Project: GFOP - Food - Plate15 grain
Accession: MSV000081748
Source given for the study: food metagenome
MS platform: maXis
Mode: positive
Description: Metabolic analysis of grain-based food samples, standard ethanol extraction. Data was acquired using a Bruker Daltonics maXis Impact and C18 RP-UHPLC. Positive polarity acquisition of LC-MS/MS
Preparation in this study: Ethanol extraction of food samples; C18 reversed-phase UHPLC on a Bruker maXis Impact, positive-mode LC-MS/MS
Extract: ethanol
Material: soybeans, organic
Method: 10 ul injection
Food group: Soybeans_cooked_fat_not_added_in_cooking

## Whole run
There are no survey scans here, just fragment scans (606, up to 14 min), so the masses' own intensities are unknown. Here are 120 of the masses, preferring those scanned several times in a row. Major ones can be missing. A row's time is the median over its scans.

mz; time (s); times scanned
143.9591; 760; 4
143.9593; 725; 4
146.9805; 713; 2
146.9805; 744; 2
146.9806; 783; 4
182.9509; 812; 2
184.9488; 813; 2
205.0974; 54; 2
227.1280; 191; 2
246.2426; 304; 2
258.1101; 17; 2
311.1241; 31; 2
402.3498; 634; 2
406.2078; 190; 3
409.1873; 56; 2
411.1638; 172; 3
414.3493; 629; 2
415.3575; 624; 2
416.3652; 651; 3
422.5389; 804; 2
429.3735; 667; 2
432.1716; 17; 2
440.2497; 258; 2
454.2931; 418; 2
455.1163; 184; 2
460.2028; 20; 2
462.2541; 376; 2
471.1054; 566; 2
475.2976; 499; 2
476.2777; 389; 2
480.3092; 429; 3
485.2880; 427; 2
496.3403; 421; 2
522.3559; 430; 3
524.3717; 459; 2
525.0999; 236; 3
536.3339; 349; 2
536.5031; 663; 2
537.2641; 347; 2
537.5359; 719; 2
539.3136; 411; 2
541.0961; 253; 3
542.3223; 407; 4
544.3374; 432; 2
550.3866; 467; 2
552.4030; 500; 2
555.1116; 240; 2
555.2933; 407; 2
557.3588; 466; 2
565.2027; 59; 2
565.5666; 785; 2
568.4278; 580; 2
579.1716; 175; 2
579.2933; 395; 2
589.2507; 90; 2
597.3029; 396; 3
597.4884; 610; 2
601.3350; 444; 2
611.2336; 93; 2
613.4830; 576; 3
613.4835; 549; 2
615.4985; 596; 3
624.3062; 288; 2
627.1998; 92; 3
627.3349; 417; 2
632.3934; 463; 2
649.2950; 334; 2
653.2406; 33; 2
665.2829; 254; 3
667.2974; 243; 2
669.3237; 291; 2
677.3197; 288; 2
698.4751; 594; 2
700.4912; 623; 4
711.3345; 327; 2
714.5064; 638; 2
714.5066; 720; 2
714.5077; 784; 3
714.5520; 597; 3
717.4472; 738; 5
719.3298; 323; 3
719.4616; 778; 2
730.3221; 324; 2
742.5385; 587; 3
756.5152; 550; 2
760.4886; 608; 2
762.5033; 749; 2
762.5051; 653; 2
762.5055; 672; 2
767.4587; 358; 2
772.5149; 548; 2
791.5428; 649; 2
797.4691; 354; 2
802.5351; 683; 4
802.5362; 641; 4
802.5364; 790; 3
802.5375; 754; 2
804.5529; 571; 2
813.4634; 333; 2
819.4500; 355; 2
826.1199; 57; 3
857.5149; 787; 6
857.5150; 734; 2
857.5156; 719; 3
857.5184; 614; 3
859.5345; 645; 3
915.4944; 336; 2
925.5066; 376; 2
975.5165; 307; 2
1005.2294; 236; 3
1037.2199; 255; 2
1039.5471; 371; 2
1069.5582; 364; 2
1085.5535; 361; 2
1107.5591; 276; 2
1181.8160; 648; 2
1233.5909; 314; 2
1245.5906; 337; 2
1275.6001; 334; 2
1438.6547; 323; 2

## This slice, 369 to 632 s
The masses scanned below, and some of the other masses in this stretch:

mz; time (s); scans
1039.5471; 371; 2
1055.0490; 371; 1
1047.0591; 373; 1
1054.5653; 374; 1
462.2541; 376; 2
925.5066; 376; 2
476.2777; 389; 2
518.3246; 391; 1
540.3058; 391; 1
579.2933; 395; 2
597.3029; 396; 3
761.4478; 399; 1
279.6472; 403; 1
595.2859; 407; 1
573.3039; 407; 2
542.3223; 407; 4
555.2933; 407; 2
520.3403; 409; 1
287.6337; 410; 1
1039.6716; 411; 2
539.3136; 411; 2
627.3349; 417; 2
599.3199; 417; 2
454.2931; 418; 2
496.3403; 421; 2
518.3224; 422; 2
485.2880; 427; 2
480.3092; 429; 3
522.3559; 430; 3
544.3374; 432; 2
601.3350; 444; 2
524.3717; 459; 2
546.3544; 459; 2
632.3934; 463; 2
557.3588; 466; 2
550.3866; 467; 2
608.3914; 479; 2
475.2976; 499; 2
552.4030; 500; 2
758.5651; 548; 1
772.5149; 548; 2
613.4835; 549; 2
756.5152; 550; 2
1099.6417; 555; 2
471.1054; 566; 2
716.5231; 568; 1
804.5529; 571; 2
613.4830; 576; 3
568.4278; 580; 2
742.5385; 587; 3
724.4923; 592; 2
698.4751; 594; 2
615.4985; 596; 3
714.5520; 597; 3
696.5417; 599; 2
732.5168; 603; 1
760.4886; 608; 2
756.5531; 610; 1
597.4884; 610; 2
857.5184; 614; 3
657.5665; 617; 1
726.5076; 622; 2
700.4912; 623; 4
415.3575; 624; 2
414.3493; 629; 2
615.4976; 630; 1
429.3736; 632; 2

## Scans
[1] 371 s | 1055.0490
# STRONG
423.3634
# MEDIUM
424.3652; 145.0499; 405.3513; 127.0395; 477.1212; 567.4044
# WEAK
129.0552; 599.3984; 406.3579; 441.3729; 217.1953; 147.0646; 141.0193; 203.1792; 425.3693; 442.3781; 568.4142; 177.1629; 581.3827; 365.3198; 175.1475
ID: Fragments with one fitting formula: 145.0499 C6H9O4+, 141.0193 C6H5O4+, 129.0552 C6H9O3+, 127.0395 C6H7O3+. Formula: undetermined. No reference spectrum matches.

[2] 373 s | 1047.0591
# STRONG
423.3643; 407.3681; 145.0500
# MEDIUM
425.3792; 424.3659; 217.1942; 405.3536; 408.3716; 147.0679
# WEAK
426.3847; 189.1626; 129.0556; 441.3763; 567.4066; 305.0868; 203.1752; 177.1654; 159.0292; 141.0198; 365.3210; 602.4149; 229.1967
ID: Fragments with one fitting formula: 159.0292 C6H7O5+, 145.0500 C6H9O4+, 129.0556 C6H9O3+. Formula: undetermined. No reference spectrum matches.

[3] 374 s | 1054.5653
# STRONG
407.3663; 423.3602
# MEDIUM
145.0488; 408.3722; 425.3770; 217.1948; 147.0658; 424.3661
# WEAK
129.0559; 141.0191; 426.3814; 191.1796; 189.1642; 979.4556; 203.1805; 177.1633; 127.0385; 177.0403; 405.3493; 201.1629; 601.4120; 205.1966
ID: Ion formula probably C54H85O20+. What was isolated is the M+1 isotope of that ion.

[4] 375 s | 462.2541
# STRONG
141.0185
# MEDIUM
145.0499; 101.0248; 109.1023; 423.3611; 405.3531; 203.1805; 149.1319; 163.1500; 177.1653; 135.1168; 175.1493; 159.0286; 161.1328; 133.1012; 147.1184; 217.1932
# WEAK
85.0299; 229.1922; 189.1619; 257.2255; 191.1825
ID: Fragments with one fitting formula: 161.1328 C12H17+, 145.0499 C6H9O4+, 135.1168 C10H15+, 133.1012 C10H13+. Formula: undetermined. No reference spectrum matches.

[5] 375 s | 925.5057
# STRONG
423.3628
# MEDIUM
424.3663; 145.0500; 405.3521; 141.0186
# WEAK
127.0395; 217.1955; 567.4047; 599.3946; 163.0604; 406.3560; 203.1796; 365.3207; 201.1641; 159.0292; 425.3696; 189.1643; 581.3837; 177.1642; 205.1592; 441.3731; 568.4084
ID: Fragments with one fitting formula: 159.0292 C6H7O5+, 145.0500 C6H9O4+, 141.0186 C6H5O4+, 127.0395 C6H7O3+. Formula: undetermined. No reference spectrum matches.

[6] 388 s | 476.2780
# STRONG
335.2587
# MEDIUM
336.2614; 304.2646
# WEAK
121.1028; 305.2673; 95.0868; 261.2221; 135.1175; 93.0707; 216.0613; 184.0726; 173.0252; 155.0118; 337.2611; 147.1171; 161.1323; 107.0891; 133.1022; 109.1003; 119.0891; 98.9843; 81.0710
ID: [M+H]+ of LPE 18:3, C23H42NO7P (rule-based lipid annotation). Double-bond position and branching are not determined.
Peaks:
m/z 93.0707 C7H9+
m/z 95.0868 C7H11+
m/z 135.1175 C10H15+
m/z 261.2221 C18H29O+
m/z 304.2646 C20H34NO+
m/z 335.2587 C21H35O3+

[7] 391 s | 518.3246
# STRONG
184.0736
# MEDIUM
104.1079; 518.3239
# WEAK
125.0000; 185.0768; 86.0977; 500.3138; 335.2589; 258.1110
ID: lysophosphatidylcholine; LPC 18:3; C26H48NO7P; [M+H]+. Double-bond position and branching are not determined.
Peaks:
m/z 104.1079 C5H14NO+
m/z 125.0000 C2H6O4P+
m/z 184.0736 C5H15NO4P+
m/z 518.3239 C26H49NO7P+ precursor

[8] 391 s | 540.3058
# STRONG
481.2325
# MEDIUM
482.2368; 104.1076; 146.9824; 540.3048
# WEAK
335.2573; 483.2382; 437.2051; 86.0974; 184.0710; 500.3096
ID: Elutes with scan 7, and the two masses fit one molecule, C26H48NO7P, as [M+H]+ there and [M+Na]+ here. That would make the ion C26H48NNaO7P+.
Peaks:
m/z 104.1076 C5H14NO+
m/z 146.9824 C2H5NaO4P+
m/z 335.2573 C19H36NaO3+
m/z 481.2325 C23H39NaO7P+ loss of C3H9N
m/z 540.3048 C26H48NNaO7P+ precursor

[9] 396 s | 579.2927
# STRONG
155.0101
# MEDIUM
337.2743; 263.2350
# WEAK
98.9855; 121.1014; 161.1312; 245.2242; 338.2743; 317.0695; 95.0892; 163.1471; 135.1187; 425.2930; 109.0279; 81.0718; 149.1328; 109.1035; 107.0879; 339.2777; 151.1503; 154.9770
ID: Composition C27H48O11P+; not identified further. Another ion of the same compound would help confirm this.
Peaks:
m/z 121.1014 C9H13+
m/z 155.0101 C3H8O5P+
m/z 337.2743 C21H37O3+

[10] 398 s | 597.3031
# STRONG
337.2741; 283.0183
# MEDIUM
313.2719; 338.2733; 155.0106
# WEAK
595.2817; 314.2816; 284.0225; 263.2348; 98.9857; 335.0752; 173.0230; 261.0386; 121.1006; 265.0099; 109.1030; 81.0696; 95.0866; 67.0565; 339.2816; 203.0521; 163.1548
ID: A weak lead: LPI 18:2, C27H49O12P, [M+H]+.
Peaks:
m/z 121.1006 C9H13+
m/z 155.0106 C3H8O5P+
m/z 261.0386 C6H14O9P+
m/z 335.0752 C9H20O11P+
m/z 337.2741 C21H37O3+

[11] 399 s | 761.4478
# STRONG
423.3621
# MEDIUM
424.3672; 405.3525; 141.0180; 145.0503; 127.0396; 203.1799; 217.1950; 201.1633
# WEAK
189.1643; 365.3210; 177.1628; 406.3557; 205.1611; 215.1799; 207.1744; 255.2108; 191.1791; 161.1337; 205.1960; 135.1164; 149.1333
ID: Ion formula probably C42H65O12+.
Peaks:
m/z 127.0396 C6H7O3+
m/z 135.1164 C10H15+
m/z 141.0180 C6H5O4+
m/z 145.0503 C6H9O4+
m/z 149.1333 C11H17+
m/z 161.1337 C12H17+
m/z 189.1643 C14H21+
m/z 191.1791 C14H23+
m/z 203.1799 C15H23+
m/z 205.1960 C15H25+
m/z 207.1744 C14H23O+
m/z 215.1799 C16H23+
m/z 217.1950 C16H25+
m/z 255.2108 C19H27+
m/z 365.3210 C27H41+
m/z 405.3525 C30H45+
m/z 423.3621 C30H47O+

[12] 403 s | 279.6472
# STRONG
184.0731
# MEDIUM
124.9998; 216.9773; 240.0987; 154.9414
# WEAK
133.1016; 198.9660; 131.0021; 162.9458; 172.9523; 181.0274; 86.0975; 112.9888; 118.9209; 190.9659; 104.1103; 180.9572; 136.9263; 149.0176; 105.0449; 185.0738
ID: Formula: undetermined. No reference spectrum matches.

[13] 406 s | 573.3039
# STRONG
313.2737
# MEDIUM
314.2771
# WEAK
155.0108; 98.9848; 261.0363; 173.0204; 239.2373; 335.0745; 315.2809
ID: Probably LPI 16:0, C25H49O12P, as [M+H]+.
Peaks:
m/z 155.0108 C3H8O5P+
m/z 313.2737 C19H37O3+

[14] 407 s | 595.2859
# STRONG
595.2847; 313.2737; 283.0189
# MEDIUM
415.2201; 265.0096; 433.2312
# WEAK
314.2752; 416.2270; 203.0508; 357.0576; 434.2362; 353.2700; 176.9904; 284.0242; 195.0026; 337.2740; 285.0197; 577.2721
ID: Elutes with scan 13, and the two masses fit one molecule, C25H49O12P, as [M+H]+ there and [M+Na]+ here. Probably LPI 16:0, C25H49O12P, as [M+Na]+.
Peaks:
m/z 195.0026 C3H9NaO6P+
m/z 265.0096 C6H11NaO8P+
m/z 283.0189 C6H13NaO9P+
m/z 313.2737 C19H37O3+
m/z 337.2740 C21H37O3+
m/z 353.2700 C21H37O4+
m/z 357.0576 C9H19NaO11P+
m/z 595.2847 C25H49NaO12P+ precursor

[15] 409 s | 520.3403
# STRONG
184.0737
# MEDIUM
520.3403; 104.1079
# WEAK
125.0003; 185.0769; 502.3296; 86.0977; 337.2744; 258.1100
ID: LPC 18:2, C26H50NO7P, [M+H]+; lysophosphatidylcholine by its class-specific fragments.
Peaks:
m/z 104.1079 C5H14NO+
m/z 125.0003 C2H6O4P+
m/z 184.0737 C5H15NO4P+
m/z 502.3296 C26H49NO6P+ loss of H2O
m/z 520.3403 C26H51NO7P+ precursor

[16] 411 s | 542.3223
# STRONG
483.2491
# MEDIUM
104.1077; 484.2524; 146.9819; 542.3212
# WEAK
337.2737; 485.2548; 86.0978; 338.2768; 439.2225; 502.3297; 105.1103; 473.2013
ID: Comes out with scan 15, and together they fit one molecule, C26H50NO7P, as [M+H]+ there and [M+Na]+ here. That would make the ion C26H50NNaO7P+.
Peaks:
m/z 104.1077 C5H14NO+
m/z 146.9819 C2H5NaO4P+
m/z 337.2737 C21H37O3+
m/z 483.2491 C23H41NaO7P+ loss of C3H9N
m/z 542.3212 C26H50NNaO7P+ precursor

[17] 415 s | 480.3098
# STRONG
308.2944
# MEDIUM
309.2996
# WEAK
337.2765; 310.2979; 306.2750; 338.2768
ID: Likely formula C23H46NO7P ([M+H]+, ion C23H47NO7P+). Class: Glycerophospholipids.
Chance of each structure for C23H46NO7P [M+H]+:
GP-NAE 18:1, CCCCCCCCC=CCCCCCCCC(=O)NCCOP(=O)(O)OCC(O)CO: 0.49
CCCCCCCCC=CCCCCCCCC(=O)C(CN)OP(=O)(O)OCC(O)CO: 0.03
something else: 0.48
Peaks:
m/z 308.2944 C20H38NO+

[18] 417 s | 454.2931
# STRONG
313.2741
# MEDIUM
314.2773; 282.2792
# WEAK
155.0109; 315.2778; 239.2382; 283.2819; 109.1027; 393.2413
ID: Level 3: LPE 16:0 | C21H44NO7P | [M+H]+. The spectrum gives chain length, not branching or attachment site.
Peaks:
m/z 155.0109 C3H8O5P+
m/z 282.2792 C18H36NO+
m/z 313.2741 C19H37O3+

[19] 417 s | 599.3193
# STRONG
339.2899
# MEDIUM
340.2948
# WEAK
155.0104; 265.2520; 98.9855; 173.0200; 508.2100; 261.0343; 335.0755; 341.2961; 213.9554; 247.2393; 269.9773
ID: Likely formula C27H51O12P ([M+H]+, ion C27H52O12P+). Class: Glycerophospholipids.
Peaks:
m/z 155.0104 C3H8O5P+
m/z 339.2899 C21H39O3+

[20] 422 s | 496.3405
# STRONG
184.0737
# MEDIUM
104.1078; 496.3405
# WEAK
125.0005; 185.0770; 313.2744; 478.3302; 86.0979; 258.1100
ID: [M+H]+ of LPC 16:0, C24H50NO7P (rule-based lipid annotation). The spectrum gives chain length, not branching or attachment site.
Peaks:
m/z 104.1078 C5H14NO+
m/z 125.0005 C2H6O4P+
m/z 184.0737 C5H15NO4P+
m/z 313.2744 C19H37O3+
m/z 478.3302 C24H49NO6P+ loss of H2O
m/z 496.3405 C24H51NO7P+ precursor

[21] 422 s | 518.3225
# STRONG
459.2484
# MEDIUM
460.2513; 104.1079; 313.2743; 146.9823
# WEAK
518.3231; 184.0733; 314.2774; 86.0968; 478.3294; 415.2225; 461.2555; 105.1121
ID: Appears at about the same time as scan 20, and together they fit one molecule, C24H50NO7P, as [M+H]+ there and [M+Na]+ here. [M+Na]+ of C24H50NO7P. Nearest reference: LPC 16:0; the fit is partial. Compound class: lysophosphatidylcholine.
Peaks:
m/z 86.0968 C5H12N+
m/z 104.1079 C5H14NO+
m/z 146.9823 C2H5NaO4P+
m/z 313.2743 C19H37O3+
m/z 415.2225 C19H37NaO6P+
m/z 459.2484 C21H41NaO7P+ loss of C3H9N
m/z 518.3231 C24H50NNaO7P+ precursor

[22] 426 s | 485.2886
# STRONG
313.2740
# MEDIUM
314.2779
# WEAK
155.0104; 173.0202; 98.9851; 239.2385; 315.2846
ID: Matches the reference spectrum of LPG 16:0: C22H45O9P, ion [M+H]+. Branching and the place of the chain on the backbone are not determined. Compound class: lysophosphatidylglycerol.
Peaks:
m/z 155.0104 C3H8O5P+
m/z 239.2385 C16H31O+
m/z 313.2740 C19H37O3+

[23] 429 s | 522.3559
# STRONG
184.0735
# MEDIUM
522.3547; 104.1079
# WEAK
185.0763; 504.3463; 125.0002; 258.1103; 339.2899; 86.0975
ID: Fragments are those of a lysophosphatidylcholine. Mass fits LPC 18:1, C26H52NO7P, as [M+H]+.
Peaks:
m/z 104.1079 C5H14NO+
m/z 125.0002 C2H6O4P+
m/z 184.0735 C5H15NO4P+
m/z 504.3463 C26H51NO6P+ loss of H2O
m/z 522.3547 C26H53NO7P+ precursor

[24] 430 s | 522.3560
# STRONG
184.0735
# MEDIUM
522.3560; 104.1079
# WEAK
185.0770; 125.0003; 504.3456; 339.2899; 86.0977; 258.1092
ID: Level 3: LPC 18:1 | C26H52NO7P | [M+H]+. Double-bond position and branching are not determined.
Peaks:
m/z 104.1079 C5H14NO+
m/z 125.0003 C2H6O4P+
m/z 184.0735 C5H15NO4P+
m/z 504.3456 C26H51NO6P+ loss of H2O
m/z 522.3560 C26H53NO7P+ precursor

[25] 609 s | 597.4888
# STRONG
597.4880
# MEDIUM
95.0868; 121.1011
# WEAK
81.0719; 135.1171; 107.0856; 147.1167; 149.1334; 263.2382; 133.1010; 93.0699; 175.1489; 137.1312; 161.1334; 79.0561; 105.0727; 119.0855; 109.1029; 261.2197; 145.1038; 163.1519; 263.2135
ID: Ion formula probably C39H65O4+.
Peaks:
m/z 93.0699 C7H9+
m/z 95.0868 C7H11+
m/z 107.0856 C8H11+
m/z 119.0855 C9H11+
m/z 121.1011 C9H13+
m/z 133.1010 C10H13+
m/z 135.1171 C10H15+
m/z 147.1167 C11H15+
m/z 149.1334 C11H17+
m/z 161.1334 C12H17+
m/z 175.1489 C13H19+
m/z 263.2382 C18H31O+
m/z 597.4880 C39H65O4+ precursor

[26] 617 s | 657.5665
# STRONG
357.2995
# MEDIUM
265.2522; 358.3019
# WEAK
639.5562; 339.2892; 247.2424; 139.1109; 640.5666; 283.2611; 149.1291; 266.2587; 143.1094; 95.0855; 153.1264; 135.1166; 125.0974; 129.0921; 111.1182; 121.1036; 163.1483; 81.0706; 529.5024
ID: Composition C39H77O7+; not identified further.

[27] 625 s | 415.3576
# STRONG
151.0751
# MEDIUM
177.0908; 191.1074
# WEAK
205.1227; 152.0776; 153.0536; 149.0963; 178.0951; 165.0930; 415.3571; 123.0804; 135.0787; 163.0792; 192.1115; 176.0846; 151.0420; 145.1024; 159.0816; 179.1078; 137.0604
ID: Ion formula probably C28H47O2+. Class: Prenol lipids.
Chance of each structure for C28H46O2 [M+H]+:
CC(C)=CCCC(C)CCCC(C)CCCC1(C)CCc2cc(O)c(C)c(C)c2O1: 0.28
CC(C)=CCCC(C)CCCC(C)CCCC1(C)CCc2c(C)c(O)cc(C)c2O1: 0.13
something else: 0.59
Peaks:
m/z 149.0963 C10H13O+
m/z 151.0751 C9H11O2+
m/z 177.0908 C11H13O2+
m/z 191.1074 C12H15O2+
m/z 205.1227 C13H17O2+
m/z 415.3571 C28H47O2+ precursor

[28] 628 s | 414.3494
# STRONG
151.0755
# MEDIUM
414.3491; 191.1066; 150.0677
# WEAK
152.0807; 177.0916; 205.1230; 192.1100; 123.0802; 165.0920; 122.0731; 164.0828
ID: Formula candidates: C24H49NO2P+ 0.13. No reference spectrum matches.

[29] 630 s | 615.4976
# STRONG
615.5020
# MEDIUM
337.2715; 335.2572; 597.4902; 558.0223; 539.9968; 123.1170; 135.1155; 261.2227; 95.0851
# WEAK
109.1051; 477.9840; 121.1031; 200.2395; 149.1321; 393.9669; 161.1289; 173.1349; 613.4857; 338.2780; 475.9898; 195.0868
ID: Composition C39H67O5+; not identified further.

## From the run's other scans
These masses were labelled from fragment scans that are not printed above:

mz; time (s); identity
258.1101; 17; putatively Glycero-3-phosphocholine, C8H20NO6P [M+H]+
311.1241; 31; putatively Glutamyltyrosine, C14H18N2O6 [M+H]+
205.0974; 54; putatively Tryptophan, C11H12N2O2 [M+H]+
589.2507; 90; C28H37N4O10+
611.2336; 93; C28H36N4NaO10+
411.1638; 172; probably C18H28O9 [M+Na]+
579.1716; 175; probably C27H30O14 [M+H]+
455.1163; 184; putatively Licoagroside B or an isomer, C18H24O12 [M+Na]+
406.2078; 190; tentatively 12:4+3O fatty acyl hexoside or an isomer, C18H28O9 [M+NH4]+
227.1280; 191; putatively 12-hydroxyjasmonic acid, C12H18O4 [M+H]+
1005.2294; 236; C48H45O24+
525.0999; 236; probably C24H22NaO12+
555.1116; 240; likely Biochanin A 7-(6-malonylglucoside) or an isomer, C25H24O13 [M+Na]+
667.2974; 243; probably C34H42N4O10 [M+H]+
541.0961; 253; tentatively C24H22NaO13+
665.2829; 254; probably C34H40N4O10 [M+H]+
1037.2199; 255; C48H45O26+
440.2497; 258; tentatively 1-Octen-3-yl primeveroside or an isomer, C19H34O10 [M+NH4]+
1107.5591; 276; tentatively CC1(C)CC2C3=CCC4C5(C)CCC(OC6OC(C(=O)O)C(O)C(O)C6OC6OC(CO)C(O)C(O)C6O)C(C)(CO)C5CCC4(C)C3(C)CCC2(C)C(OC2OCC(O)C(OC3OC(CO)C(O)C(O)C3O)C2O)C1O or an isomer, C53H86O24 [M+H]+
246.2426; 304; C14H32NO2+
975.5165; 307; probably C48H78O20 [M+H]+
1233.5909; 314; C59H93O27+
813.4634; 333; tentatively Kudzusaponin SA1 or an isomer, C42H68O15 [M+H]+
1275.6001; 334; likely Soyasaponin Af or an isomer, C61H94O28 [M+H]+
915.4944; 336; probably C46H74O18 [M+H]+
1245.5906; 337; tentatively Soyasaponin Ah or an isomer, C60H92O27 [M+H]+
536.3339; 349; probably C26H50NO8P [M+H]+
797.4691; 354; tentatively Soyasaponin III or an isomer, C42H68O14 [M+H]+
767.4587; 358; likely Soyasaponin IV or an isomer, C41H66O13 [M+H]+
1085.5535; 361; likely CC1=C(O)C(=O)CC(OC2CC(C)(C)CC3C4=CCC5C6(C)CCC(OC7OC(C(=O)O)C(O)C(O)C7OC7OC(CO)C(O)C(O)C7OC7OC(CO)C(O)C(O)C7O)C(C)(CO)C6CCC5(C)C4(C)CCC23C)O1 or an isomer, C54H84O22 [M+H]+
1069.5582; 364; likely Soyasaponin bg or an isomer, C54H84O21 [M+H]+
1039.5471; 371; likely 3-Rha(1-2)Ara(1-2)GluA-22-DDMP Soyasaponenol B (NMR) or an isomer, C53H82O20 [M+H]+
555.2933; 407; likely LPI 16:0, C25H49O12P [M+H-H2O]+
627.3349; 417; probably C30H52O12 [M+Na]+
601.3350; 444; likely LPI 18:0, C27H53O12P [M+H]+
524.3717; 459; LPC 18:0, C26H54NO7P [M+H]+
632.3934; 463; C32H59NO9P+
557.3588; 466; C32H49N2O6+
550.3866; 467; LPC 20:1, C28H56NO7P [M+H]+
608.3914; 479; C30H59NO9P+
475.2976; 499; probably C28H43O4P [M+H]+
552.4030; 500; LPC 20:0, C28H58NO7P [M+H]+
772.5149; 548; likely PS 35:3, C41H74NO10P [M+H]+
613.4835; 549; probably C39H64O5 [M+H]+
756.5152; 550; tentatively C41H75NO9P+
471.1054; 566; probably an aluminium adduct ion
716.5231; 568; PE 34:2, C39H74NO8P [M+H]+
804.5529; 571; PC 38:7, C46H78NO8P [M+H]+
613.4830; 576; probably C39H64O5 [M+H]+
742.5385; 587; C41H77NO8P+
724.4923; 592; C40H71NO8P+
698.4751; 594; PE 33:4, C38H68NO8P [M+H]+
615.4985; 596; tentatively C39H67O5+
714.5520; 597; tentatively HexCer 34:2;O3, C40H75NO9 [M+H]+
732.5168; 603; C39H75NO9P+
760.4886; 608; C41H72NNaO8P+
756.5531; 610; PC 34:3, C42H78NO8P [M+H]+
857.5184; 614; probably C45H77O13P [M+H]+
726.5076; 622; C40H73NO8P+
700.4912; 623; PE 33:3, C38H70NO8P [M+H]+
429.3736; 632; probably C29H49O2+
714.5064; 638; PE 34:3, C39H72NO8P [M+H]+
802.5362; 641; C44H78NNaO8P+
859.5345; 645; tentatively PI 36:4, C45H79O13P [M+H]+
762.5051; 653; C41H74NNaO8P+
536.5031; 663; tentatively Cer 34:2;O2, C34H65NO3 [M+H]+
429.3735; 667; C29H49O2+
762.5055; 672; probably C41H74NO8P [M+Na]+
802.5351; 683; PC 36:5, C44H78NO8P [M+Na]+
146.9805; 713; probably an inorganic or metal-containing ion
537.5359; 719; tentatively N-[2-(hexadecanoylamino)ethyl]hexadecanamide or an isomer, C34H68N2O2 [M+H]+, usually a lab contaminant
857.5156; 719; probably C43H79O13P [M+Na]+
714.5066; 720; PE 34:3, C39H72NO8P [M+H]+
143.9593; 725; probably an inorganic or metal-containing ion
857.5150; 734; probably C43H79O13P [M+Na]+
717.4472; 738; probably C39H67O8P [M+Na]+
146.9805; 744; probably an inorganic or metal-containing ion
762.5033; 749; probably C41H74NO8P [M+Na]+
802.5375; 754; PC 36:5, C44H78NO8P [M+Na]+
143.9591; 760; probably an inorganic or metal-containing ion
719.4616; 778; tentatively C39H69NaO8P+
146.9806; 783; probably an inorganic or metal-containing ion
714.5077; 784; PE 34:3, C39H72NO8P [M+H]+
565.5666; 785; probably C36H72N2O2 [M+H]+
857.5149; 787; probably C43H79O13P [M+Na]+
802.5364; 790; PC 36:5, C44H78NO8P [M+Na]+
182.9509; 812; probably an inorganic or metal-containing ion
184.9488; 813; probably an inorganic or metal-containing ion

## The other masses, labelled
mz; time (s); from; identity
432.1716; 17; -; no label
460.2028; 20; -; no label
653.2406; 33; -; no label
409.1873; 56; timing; probably [2M+H]+ of the molecule that gives 205.0974 (putatively Tryptophan)
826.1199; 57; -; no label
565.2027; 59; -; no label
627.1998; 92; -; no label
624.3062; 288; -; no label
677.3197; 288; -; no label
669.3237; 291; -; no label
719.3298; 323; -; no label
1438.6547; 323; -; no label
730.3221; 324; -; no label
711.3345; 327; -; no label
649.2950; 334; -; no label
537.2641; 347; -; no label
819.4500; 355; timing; probably [M+Na]+ of the molecule that gives 797.4691 (tentatively Soyasaponin III or an isomer)
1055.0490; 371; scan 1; no label
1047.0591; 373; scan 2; no label
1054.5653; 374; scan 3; perhaps an isotope peak of C54H85O20+
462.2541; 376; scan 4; no label
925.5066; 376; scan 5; no label
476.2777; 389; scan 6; LPE 18:3, C23H42NO7P [M+H]+
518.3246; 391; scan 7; LPC 18:3, C26H48NO7P [M+H]+
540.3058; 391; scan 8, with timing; probably [M+Na]+ of the molecule that gives 518.3246 (LPC 18:3)
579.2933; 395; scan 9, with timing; probably [M+H-H2O]+ of the molecule that gives 597.3029 (tentatively LPI 18:2)
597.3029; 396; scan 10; tentatively LPI 18:2, C27H49O12P [M+H]+
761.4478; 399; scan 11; tentatively C42H65O12+
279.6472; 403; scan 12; no label
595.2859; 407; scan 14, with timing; probably [M+Na]+ of the molecule that gives 573.3039 (likely LPI 16:0)
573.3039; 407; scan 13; likely LPI 16:0, C25H49O12P [M+H]+
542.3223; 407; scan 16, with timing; probably [M+Na]+ of the molecule that gives 520.3403 (LPC 18:2)
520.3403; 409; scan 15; LPC 18:2, C26H50NO7P [M+H]+
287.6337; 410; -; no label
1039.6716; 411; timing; probably [2M+H]+ of the molecule that gives 520.3403 (LPC 18:2)
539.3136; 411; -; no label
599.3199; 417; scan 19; probably C27H51O12P [M+H]+
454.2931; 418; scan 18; LPE 16:0, C21H44NO7P [M+H]+
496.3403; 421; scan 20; LPC 16:0, C24H50NO7P [M+H]+
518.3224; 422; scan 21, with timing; probably [M+Na]+ of the molecule that gives 496.3403 (LPC 16:0)
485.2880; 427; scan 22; putatively LPG 16:0, C22H45O9P [M+H]+
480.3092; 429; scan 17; probably C23H46NO7P [M+H]+
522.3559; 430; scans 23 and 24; LPC 18:1, C26H52NO7P [M+H]+
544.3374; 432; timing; probably [M+Na]+ of the molecule that gives 522.3559 (LPC 18:1)
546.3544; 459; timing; probably [M+Na]+ of the molecule that gives 524.3717 (LPC 18:0)
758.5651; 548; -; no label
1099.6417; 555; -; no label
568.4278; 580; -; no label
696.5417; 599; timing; probably [M+H-H2O]+ of the molecule that gives 714.5520 (tentatively HexCer 34:2;O3)
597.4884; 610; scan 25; tentatively C39H65O4+
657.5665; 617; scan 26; probably C39H77O7+
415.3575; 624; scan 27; tentatively C28H47O2+
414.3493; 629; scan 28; no label
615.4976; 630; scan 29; probably C39H67O5+
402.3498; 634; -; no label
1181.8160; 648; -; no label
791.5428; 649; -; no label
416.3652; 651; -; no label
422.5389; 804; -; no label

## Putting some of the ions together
- At 54 s, 2 masses probably come from one molecule, putatively Tryptophan (C11H12N2O2): 205.0974 [M+H]+ and 409.1873 [2M+H]+.
- At 354 s, 2 masses probably come from one molecule, tentatively Soyasaponin III or an isomer (C42H68O14): 797.4691 [M+H]+ and 819.4500 [M+Na]+.
- At 391 s, 2 masses probably come from one molecule, LPC 18:3 (C26H48NO7P): 518.3246 [M+H]+ and 540.3058 [M+Na]+.
- At 396 s, 2 masses probably come from one molecule, tentatively LPI 18:2 (C27H49O12P): 597.3029 [M+H]+ and 579.2933 [M+H-H2O]+.
- At 407 s, 2 masses probably come from one molecule, likely LPI 16:0 (C25H49O12P): 573.3039 [M+H]+ and 595.2859 [M+Na]+.
- At 409 s, 3 masses probably come from one molecule, LPC 18:2 (C26H50NO7P): 520.3403 [M+H]+, 542.3223 [M+Na]+ and 1039.6716 [2M+H]+.
- At 421 s, 2 masses probably come from one molecule, LPC 16:0 (C24H50NO7P): 496.3403 [M+H]+ and 518.3224 [M+Na]+.
- At 430 s, 2 masses probably come from one molecule, LPC 18:1 (C26H52NO7P): 522.3559 [M+H]+ and 544.3374 [M+Na]+.
- At 459 s, 2 masses probably come from one molecule, LPC 18:0 (C26H54NO7P): 524.3717 [M+H]+ and 546.3544 [M+Na]+.
- At 597 s, 2 masses probably come from one molecule, tentatively HexCer 34:2;O3 (C40H75NO9): 714.5520 [M+H]+ and 696.5417 [M+H-H2O]+.